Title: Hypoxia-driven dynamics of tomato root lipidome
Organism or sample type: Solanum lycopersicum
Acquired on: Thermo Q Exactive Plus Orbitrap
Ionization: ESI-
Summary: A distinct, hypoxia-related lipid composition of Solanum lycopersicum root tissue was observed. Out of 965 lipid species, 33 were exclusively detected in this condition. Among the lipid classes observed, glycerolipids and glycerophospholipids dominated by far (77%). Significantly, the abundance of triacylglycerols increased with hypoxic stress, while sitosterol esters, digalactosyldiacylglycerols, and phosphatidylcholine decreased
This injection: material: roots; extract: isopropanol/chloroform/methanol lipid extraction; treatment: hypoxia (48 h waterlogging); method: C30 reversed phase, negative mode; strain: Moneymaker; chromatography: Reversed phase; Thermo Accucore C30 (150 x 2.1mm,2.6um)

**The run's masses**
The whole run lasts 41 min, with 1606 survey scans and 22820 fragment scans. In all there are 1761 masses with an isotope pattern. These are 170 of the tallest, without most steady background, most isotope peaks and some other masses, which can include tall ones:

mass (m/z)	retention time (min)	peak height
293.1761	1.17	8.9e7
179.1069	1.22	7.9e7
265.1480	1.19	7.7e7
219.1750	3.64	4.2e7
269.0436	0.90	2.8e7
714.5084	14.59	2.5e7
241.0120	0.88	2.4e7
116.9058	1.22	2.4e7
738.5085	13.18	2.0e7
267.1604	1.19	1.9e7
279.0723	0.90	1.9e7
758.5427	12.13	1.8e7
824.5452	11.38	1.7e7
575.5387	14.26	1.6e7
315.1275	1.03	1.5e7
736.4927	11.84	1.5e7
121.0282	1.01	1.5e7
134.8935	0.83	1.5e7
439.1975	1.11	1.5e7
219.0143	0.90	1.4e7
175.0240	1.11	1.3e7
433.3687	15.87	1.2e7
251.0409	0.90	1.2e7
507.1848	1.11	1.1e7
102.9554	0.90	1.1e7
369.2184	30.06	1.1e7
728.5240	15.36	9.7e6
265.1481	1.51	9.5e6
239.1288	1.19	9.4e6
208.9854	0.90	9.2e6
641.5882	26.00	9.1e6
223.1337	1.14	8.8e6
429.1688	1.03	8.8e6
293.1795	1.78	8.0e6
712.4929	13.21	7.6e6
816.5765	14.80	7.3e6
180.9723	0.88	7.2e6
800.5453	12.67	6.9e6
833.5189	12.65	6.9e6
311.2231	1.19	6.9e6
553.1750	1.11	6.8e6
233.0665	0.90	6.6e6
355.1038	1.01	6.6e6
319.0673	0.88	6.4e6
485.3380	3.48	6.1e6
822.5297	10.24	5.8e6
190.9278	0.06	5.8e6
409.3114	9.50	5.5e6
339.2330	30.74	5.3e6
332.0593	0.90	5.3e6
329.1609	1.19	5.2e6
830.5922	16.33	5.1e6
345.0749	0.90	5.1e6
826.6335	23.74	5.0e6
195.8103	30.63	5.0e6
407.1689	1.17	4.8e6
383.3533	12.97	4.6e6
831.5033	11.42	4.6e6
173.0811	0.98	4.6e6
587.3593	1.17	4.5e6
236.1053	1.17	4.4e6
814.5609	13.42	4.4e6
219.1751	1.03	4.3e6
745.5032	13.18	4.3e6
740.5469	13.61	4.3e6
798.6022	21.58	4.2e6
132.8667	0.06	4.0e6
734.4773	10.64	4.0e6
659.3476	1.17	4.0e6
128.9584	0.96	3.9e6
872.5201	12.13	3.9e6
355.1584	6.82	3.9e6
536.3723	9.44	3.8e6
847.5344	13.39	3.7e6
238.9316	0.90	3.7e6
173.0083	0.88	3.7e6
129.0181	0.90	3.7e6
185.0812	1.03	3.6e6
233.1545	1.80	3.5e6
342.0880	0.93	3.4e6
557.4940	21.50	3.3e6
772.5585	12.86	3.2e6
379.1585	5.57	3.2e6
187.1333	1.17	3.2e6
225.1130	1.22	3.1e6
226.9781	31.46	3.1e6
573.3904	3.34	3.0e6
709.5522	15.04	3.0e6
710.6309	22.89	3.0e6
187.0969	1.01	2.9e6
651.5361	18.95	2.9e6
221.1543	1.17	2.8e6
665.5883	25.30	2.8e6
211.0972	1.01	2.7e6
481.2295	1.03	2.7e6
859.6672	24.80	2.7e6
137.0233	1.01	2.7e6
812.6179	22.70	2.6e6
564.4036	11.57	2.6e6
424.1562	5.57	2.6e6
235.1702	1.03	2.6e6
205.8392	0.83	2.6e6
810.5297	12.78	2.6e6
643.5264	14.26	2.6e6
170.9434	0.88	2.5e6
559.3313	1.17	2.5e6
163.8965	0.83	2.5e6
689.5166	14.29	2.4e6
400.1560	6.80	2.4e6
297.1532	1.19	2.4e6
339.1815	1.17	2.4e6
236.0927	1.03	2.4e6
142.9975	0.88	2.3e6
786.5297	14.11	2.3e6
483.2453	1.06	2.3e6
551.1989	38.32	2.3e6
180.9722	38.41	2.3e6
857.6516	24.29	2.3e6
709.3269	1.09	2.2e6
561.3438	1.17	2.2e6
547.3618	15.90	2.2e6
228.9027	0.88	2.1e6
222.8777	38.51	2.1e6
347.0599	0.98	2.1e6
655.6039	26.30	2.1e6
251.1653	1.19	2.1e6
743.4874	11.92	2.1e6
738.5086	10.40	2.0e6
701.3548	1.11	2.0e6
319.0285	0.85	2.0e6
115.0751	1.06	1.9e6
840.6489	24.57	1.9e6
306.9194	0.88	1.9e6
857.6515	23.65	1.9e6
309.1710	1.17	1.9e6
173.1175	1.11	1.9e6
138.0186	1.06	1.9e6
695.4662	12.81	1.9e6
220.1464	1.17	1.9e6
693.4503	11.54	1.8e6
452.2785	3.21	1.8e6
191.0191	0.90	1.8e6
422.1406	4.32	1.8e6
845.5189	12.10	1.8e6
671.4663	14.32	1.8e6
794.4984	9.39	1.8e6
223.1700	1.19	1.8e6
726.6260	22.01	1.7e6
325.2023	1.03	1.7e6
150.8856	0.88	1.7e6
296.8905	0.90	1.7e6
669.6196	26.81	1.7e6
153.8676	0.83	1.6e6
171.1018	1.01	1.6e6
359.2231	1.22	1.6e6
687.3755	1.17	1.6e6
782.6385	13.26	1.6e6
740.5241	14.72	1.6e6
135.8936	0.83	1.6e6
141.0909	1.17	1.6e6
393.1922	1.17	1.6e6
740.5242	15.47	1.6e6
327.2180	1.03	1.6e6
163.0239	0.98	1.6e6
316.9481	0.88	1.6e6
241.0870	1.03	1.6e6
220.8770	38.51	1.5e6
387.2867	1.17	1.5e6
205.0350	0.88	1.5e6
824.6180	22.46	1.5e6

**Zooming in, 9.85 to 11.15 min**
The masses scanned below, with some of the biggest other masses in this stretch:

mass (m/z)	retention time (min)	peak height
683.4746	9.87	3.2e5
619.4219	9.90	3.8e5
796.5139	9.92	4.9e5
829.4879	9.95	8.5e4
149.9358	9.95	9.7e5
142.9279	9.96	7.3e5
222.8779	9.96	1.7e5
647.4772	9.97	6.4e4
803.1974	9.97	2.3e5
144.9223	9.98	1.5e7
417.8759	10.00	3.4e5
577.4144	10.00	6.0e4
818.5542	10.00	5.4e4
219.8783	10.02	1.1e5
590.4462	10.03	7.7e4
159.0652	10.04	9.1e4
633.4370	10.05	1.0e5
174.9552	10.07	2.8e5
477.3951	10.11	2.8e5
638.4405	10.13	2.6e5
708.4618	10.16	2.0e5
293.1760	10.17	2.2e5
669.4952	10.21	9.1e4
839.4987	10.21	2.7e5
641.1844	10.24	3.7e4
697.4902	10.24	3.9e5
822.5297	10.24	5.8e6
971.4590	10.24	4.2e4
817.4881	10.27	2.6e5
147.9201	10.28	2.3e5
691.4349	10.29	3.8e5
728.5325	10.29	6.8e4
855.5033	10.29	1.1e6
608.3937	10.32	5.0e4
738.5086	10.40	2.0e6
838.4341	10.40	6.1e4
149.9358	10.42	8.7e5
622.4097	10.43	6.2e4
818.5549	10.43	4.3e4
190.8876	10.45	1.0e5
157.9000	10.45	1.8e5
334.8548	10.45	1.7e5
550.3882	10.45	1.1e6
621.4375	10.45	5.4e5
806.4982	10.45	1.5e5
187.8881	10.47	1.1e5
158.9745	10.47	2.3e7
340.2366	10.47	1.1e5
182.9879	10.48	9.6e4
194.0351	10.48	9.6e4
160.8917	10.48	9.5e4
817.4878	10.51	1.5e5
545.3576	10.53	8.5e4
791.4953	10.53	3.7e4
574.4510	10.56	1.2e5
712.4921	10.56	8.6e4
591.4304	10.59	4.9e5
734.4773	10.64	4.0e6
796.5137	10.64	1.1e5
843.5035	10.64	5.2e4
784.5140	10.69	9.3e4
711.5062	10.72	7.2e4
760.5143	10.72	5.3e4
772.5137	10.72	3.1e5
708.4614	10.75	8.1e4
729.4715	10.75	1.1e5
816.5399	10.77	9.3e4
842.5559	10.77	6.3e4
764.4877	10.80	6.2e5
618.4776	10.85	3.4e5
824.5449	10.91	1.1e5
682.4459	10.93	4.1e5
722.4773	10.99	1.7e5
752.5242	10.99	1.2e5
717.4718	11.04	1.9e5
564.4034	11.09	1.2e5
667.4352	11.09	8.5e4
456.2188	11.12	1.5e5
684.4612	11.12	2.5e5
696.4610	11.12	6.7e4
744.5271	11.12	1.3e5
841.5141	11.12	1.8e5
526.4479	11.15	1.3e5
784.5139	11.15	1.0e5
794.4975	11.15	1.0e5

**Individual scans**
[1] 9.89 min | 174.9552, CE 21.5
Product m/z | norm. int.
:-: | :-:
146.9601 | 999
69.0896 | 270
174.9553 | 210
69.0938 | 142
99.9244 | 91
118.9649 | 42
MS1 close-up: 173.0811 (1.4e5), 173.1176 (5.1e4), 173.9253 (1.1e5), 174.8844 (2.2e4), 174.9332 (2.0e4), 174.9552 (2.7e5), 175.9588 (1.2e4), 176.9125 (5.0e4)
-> Reads as inorganic or metal-containing ion. This scan alone may not settle the call.

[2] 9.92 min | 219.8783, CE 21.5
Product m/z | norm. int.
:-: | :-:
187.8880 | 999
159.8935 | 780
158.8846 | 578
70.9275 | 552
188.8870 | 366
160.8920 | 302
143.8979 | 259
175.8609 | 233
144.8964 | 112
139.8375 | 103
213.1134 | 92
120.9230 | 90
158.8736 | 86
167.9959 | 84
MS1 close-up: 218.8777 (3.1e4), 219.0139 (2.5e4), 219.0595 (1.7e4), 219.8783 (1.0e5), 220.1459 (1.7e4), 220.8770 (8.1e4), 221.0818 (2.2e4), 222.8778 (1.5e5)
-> Reads as inorganic or metal-containing ion.

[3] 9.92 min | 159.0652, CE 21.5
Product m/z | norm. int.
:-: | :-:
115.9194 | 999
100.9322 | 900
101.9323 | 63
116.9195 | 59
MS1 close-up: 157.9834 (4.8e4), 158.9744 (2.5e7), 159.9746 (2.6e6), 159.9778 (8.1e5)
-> Reads as inorganic or metal-containing ion. The spectrum may be mixed.

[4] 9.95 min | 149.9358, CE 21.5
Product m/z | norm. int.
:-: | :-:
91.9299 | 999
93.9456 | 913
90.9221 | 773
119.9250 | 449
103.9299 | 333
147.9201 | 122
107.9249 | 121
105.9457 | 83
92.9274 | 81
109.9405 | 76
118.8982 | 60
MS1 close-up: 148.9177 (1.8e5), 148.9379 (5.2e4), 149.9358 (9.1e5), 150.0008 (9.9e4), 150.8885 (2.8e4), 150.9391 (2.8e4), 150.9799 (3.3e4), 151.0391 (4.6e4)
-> Reads as inorganic or metal-containing ion.

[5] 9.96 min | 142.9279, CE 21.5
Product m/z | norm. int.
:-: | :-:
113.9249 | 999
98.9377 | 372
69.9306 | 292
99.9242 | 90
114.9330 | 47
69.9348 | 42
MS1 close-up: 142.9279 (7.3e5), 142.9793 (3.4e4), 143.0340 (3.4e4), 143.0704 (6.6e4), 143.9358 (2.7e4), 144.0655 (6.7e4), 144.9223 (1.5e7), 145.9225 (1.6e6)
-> Reads as inorganic or metal-containing ion.

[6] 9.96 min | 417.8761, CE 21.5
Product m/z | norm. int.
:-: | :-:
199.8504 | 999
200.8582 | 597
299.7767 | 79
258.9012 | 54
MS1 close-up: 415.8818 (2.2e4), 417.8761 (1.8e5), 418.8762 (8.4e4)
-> Reads as inorganic or metal-containing ion.

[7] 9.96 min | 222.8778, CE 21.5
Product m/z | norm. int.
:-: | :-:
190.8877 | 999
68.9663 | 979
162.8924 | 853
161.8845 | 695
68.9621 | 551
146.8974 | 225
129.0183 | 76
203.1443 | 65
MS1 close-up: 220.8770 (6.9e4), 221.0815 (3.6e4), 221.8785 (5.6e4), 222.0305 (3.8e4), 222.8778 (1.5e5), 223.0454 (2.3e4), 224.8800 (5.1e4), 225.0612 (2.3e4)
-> Reads as inorganic or metal-containing ion.

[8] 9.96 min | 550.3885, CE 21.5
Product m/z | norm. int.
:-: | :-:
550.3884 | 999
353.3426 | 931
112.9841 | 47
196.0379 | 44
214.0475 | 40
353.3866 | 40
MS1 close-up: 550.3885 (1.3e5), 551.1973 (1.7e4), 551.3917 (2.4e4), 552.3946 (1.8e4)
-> Level 3: LPE 23:0 | C28H58NO7P | [M-H]-.
Annotated peaks: 196.0379 C5H11NO5P-; 353.3426 C23H45O2-; 550.3884 C28H57NO7P- (precursor)

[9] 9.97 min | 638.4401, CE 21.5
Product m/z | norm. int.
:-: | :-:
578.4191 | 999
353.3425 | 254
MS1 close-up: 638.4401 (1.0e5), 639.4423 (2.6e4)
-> LPC 23:0, C31H64NO7P, [M+HCOO]-; lysophosphatidylcholine by its class-specific fragments.
Annotated peaks: 353.3425 C23H45O2-; 578.4191 C30H61NO7P- loss of C2H4O2

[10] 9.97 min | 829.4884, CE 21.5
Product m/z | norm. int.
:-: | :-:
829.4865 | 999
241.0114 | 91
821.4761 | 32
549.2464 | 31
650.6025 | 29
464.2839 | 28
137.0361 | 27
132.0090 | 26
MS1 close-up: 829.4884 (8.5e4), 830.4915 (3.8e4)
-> A weak lead: PI 34:4, C43H75O13P, [M-H]-.

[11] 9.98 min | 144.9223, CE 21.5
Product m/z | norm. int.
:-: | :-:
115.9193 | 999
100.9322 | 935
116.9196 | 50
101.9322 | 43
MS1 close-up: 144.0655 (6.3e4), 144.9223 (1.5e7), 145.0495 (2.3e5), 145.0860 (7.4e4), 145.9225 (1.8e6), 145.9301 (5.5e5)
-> Reads as inorganic or metal-containing ion.

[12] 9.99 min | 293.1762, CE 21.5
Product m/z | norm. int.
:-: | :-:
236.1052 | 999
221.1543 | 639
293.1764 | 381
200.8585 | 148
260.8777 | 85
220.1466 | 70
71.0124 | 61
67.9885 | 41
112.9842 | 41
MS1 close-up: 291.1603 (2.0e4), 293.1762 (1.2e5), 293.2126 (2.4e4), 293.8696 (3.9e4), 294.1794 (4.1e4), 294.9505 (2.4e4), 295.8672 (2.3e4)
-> Ion C17H25O4-, likely [M-H]- of C17H26O4; structure open.
Ranked candidates for C17H26O4 [M-H]-: CC(C)(C)C1=CC(O)(CCC(=O)O)C=C(C(C)(C)C)C1=O: 0.37; CCOC(=O)C1=CC(O)(C(C)(C)C)C(=O)C(C(C)(C)C)=C1: 0.04; (3,5-ditert-butyl-4-hydroxyphenyl) 3-hydroxypropanoate, CC(C)(C)c1cc(OC(=O)CCO)cc(C(C)(C)C)c1O: 0.04; none of these: 0.55
Annotated peaks: 221.1543 C14H21O2- loss of C3H4O2; 236.1052 C13H16O4-•; 293.1764 C17H25O4- (precursor)

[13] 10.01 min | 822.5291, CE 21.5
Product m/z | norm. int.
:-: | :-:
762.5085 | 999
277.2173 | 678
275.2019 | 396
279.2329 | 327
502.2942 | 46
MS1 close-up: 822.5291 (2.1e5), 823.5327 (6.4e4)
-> phosphatidylcholine; PC 36:6; C44H76NO8P; [M+HCOO]-.
Annotated peaks: 275.2019 C18H27O2-; 277.2173 C18H29O2-; 279.2329 C18H31O2-; 502.2942 C25H45NO7P-; 762.5085 C43H73NO8P- loss of C2H4O2

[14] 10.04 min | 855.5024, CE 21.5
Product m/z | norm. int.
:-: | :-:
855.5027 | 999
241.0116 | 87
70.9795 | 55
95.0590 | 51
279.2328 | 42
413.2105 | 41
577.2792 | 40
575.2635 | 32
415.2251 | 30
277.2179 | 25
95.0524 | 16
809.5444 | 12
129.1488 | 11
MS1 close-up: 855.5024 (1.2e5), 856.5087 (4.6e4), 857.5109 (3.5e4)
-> Lipid: PI 18:2_18:3 (C45H77O13P, [M-H]-).
Annotated peaks: 241.0116 C6H10O8P-; 277.2179 C18H29O2-; 279.2328 C18H31O2-; 413.2105 C21H34O6P-; 415.2251 C21H36O6P-; 575.2635 C27H44O11P-; 577.2792 C27H46O11P-; 855.5027 C45H76O13P- (precursor)

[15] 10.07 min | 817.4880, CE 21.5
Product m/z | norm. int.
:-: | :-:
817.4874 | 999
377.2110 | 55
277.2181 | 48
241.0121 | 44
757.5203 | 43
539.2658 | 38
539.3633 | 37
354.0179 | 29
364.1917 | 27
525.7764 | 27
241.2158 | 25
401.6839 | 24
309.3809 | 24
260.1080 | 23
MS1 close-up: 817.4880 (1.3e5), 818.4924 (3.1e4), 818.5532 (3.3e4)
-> [M-H]- of PI 15:0_18:3, C42H75O13P (rule-based lipid annotation). Double-bond positions are not determined.
Annotated peaks: 241.0121 C6H10O8P-; 277.2181 C18H29O2-; 817.4874 C42H74O13P- (precursor)

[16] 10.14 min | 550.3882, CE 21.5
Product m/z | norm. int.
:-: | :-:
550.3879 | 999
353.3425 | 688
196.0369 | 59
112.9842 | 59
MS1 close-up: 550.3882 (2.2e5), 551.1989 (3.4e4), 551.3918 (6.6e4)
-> Lipid: LPE 23:0 (C28H58NO7P, [M-H]-).
Annotated peaks: 353.3425 C23H45O2-; 550.3879 C28H57NO7P- (precursor)

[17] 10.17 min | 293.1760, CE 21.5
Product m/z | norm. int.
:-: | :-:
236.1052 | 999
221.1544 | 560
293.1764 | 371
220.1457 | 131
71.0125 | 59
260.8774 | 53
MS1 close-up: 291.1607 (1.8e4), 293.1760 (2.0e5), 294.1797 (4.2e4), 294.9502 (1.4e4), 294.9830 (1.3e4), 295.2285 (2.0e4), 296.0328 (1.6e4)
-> Ion C17H25O4-, likely [M-H]- of C17H26O4; structure open.
Ranked candidates for C17H26O4 [M-H]-: CC(C)(C)C1=CC(O)(CCC(=O)O)C=C(C(C)(C)C)C1=O: 0.37; CCOC(=O)C1=CC(O)(C(C)(C)C)C(=O)C(C(C)(C)C)=C1: 0.04; (3,5-ditert-butyl-4-hydroxyphenyl) 3-hydroxypropanoate, CC(C)(C)c1cc(OC(=O)CCO)cc(C(C)(C)C)c1O: 0.04; none of these: 0.55
Annotated peaks: 221.1544 C14H21O2- loss of C3H4O2; 236.1052 C13H16O4-•; 293.1764 C17H25O4- (precursor)

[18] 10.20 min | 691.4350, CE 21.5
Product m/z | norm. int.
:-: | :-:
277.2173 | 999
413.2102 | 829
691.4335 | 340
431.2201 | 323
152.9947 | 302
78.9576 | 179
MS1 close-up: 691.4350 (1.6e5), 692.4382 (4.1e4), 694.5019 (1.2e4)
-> Fragments are those of a phosphatidic acid. Mass fits PA 18:3_18:3, C39H65O8P, as [M-H]-. Chain lengths come from the fragments; sn-positions and double-bond positions are open.
Annotated peaks: 277.2173 C18H29O2-; 413.2102 C21H34O6P-; 431.2201 C21H36O7P-; 691.4335 C39H64O8P- (precursor)

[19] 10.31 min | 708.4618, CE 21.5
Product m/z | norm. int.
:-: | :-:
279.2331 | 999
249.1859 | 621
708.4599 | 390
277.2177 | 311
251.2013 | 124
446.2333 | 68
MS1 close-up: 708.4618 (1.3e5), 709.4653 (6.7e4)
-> Lipid: PE 16:3_18:2 (C39H68NO8P, [M-H]-). Double-bond positions are not determined.
Annotated peaks: 249.1859 C16H25O2-; 251.2013 C16H27O2-; 277.2177 C18H29O2-; 279.2331 C18H31O2-; 708.4599 C39H67NO8P- (precursor)

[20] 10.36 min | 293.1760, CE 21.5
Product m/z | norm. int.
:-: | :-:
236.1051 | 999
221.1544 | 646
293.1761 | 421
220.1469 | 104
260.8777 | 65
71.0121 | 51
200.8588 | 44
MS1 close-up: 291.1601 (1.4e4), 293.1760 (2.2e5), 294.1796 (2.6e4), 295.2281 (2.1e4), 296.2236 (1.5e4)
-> Composition C17H25O4-; not identified further.
Annotated peaks: 220.1469 C14H20O2-•; 221.1544 C14H21O2- loss of C3H4O2; 236.1051 C13H16O4-•; 293.1761 C17H25O4- (precursor)

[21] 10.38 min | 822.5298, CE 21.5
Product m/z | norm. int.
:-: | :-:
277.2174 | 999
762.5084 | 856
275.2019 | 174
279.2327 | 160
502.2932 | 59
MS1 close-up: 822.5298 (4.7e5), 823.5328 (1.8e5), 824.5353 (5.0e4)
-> [M+HCOO]- of PC 18:3_18:3, C44H76NO8P (rule-based lipid annotation). Chain lengths come from the fragments; sn-positions and double-bond positions are open.
Annotated peaks: 275.2019 C18H27O2-; 277.2174 C18H29O2-; 279.2327 C18H31O2-; 502.2932 C25H45NO7P-; 762.5084 C43H73NO8P- loss of C2H4O2

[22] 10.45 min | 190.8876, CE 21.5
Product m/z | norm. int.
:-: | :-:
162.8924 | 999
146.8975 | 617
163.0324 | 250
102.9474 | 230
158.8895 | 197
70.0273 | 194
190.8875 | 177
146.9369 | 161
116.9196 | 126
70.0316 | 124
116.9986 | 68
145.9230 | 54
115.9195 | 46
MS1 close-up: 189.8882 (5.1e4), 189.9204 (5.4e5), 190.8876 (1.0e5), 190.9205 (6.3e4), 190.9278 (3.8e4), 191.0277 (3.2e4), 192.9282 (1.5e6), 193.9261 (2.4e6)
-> Reads as inorganic or metal-containing ion. The spectrum may be mixed.

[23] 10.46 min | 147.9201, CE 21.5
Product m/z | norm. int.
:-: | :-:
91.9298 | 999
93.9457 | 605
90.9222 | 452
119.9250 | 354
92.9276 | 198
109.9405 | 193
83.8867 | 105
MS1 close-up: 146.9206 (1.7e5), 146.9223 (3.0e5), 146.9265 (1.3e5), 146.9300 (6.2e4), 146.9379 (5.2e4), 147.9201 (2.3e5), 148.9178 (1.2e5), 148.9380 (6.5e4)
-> Reads as inorganic or metal-containing ion.

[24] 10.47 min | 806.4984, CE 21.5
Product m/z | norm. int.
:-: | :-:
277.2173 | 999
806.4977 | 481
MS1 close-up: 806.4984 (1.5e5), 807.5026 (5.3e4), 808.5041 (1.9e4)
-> Probably PS 38:6, C44H74NO10P, as [M-H]-.
Annotated peaks: 277.2173 C18H29O2-; 806.4977 C44H73NO10P- (precursor)

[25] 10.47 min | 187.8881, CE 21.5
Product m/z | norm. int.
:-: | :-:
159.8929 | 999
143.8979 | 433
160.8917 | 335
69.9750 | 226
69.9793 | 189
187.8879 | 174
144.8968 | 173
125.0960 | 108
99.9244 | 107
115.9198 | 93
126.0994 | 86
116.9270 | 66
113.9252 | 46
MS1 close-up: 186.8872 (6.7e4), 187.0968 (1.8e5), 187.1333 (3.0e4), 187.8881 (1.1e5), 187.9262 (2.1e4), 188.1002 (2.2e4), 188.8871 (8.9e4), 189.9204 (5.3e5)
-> Reads as inorganic or metal-containing ion.

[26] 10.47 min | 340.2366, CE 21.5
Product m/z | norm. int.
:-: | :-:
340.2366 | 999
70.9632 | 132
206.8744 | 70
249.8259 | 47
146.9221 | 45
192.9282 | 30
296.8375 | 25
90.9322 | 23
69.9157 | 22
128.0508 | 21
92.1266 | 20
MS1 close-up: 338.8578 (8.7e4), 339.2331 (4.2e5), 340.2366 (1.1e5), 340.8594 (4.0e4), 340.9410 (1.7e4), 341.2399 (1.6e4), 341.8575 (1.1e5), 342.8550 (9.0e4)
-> Composition C23H31O2-; not identified further. What was isolated is the M+1 isotope of that ion.

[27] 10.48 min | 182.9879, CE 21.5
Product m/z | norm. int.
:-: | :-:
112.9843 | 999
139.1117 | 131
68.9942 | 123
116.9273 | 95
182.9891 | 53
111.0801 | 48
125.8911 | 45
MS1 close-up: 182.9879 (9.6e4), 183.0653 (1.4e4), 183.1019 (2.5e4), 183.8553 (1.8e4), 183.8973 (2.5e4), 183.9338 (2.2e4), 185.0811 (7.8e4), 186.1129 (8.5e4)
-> Reads as inorganic or metal-containing ion. This scan alone may not settle the call.

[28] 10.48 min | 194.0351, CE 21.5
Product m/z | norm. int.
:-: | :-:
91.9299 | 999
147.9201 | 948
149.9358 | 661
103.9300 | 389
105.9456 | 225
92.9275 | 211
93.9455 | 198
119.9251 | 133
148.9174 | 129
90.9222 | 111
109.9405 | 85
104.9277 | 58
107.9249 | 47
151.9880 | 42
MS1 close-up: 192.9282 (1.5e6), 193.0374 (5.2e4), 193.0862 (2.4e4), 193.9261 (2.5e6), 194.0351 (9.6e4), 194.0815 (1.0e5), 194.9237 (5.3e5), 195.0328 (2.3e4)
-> Reads as inorganic or metal-containing ion. The spectrum may be mixed.

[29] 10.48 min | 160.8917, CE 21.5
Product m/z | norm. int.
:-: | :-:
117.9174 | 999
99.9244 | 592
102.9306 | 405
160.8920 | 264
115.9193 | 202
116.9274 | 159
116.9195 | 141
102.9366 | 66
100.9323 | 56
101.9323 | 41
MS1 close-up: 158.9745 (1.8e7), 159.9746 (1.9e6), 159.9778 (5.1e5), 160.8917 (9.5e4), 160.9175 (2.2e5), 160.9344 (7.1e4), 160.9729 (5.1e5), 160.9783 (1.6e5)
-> Reads as inorganic or metal-containing ion. The spectrum may be mixed.

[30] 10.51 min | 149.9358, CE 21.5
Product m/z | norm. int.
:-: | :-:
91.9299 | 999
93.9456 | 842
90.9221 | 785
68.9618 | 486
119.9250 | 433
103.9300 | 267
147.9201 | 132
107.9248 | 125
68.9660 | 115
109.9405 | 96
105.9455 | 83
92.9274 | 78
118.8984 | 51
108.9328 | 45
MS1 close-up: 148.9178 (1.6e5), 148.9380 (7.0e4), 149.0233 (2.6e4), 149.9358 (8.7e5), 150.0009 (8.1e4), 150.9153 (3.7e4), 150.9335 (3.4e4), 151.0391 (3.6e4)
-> Reads as inorganic or metal-containing ion.

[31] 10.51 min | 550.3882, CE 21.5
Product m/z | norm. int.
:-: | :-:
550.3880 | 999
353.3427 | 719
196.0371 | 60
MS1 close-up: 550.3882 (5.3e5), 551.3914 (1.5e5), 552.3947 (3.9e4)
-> Fragments are those of a lysophosphatidylethanolamine. Mass fits LPE 23:0, C28H58NO7P, as [M-H]-.
Annotated peaks: 196.0371 C5H11NO5P-; 353.3427 C23H45O2-; 550.3880 C28H57NO7P- (precursor)

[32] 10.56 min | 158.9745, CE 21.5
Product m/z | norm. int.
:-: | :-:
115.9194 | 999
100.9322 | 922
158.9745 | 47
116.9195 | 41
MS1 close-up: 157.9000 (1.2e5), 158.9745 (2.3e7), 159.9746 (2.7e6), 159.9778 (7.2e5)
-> Reads as inorganic or metal-containing ion.

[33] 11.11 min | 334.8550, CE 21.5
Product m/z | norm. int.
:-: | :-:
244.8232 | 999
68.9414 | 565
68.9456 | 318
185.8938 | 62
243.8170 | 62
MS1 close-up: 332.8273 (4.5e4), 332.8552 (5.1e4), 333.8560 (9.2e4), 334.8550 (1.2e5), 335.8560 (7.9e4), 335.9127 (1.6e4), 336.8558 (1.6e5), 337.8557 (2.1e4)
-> Reads as inorganic or metal-containing ion.

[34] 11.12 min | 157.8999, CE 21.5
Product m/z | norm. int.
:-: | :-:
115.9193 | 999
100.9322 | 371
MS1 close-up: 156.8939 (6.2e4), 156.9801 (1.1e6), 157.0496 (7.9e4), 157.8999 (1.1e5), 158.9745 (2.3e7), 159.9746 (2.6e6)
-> Reads as inorganic or metal-containing ion.

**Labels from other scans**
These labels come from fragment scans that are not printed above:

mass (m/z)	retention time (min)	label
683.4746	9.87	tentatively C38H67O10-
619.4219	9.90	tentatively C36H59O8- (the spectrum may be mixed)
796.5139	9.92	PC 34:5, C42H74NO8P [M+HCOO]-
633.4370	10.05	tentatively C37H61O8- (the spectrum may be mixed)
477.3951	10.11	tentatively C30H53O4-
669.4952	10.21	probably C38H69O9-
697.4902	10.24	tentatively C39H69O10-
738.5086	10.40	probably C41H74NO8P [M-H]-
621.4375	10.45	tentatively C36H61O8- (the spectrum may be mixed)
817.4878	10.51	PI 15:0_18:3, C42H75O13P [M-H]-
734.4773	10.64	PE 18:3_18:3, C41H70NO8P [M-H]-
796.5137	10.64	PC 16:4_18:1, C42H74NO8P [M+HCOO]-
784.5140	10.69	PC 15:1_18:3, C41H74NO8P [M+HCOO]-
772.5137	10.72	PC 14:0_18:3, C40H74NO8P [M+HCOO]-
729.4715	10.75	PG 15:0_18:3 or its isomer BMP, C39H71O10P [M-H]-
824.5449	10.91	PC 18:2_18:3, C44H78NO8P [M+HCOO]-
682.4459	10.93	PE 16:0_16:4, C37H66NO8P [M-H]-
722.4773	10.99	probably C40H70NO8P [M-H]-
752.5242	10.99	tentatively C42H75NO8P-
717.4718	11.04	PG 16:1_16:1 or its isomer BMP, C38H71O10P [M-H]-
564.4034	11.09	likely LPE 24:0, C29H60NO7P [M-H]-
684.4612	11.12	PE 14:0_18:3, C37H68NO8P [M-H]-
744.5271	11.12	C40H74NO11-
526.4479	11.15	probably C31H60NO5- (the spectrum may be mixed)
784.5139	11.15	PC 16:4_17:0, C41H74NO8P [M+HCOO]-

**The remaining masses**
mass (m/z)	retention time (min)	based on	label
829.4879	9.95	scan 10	tentatively PI 34:4, C43H75O13P [M-H]-
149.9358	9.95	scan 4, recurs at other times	probably an inorganic or metal-containing ion (perhaps background, or a peak's tail)
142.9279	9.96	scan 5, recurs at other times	probably an inorganic or metal-containing ion (perhaps background, or a peak's tail)
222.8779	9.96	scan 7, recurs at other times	probably an inorganic or metal-containing ion (perhaps background, or a peak's tail)
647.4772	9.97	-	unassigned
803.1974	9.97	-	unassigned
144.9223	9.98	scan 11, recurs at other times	probably an inorganic or metal-containing ion (perhaps background, or a peak's tail)
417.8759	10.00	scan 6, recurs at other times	probably an inorganic or metal-containing ion (perhaps background, or a peak's tail)
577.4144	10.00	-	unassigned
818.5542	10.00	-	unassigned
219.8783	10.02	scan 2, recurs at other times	probably an inorganic or metal-containing ion (perhaps background, or a peak's tail)
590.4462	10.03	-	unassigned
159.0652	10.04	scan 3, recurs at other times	probably an inorganic or metal-containing ion (perhaps background, or a peak's tail)
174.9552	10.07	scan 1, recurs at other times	probably an inorganic or metal-containing ion (perhaps background, or a peak's tail)
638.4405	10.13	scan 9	LPC 23:0, C31H64NO7P [M+HCOO]-
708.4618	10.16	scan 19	PE 16:3_18:2, C39H68NO8P [M-H]-
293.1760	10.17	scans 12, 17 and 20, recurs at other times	probably C17H26O4 [M-H]- (perhaps background, or a peak's tail)
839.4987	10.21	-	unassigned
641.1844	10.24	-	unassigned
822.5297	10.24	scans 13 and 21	PC 36:6, C44H76NO8P [M+HCOO]-
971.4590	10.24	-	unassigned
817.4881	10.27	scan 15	PI 15:0_18:3, C42H75O13P [M-H]-
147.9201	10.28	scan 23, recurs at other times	probably an inorganic or metal-containing ion (perhaps background, or a peak's tail)
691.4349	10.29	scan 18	PA 18:3_18:3, C39H65O8P [M-H]-
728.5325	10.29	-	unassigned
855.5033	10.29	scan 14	PI 18:2_18:3, C45H77O13P [M-H]-
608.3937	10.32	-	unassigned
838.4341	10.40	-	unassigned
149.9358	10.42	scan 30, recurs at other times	probably an inorganic or metal-containing ion (perhaps background, or a peak's tail)
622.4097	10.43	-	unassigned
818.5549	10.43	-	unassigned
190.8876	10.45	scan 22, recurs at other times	probably an inorganic or metal-containing ion (perhaps background, or a peak's tail)
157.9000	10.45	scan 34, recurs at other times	probably an inorganic or metal-containing ion (perhaps background, or a peak's tail)
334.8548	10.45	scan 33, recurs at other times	probably an inorganic or metal-containing ion (perhaps background, or a peak's tail)
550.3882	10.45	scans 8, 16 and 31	LPE 23:0, C28H58NO7P [M-H]-
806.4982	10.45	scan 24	likely PS 38:6, C44H74NO10P [M-H]-
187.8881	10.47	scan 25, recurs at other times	probably an inorganic or metal-containing ion (perhaps background, or a peak's tail)
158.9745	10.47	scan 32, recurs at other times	probably an inorganic or metal-containing ion (perhaps background, or a peak's tail)
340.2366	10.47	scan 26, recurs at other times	perhaps an isotope peak of C23H31O2- (perhaps background, or a peak's tail)
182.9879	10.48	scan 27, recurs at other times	probably an inorganic or metal-containing ion (perhaps background, or a peak's tail)
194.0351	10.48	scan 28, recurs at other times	probably an inorganic or metal-containing ion (perhaps background, or a peak's tail)
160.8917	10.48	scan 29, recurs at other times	probably an inorganic or metal-containing ion (perhaps background, or a peak's tail)
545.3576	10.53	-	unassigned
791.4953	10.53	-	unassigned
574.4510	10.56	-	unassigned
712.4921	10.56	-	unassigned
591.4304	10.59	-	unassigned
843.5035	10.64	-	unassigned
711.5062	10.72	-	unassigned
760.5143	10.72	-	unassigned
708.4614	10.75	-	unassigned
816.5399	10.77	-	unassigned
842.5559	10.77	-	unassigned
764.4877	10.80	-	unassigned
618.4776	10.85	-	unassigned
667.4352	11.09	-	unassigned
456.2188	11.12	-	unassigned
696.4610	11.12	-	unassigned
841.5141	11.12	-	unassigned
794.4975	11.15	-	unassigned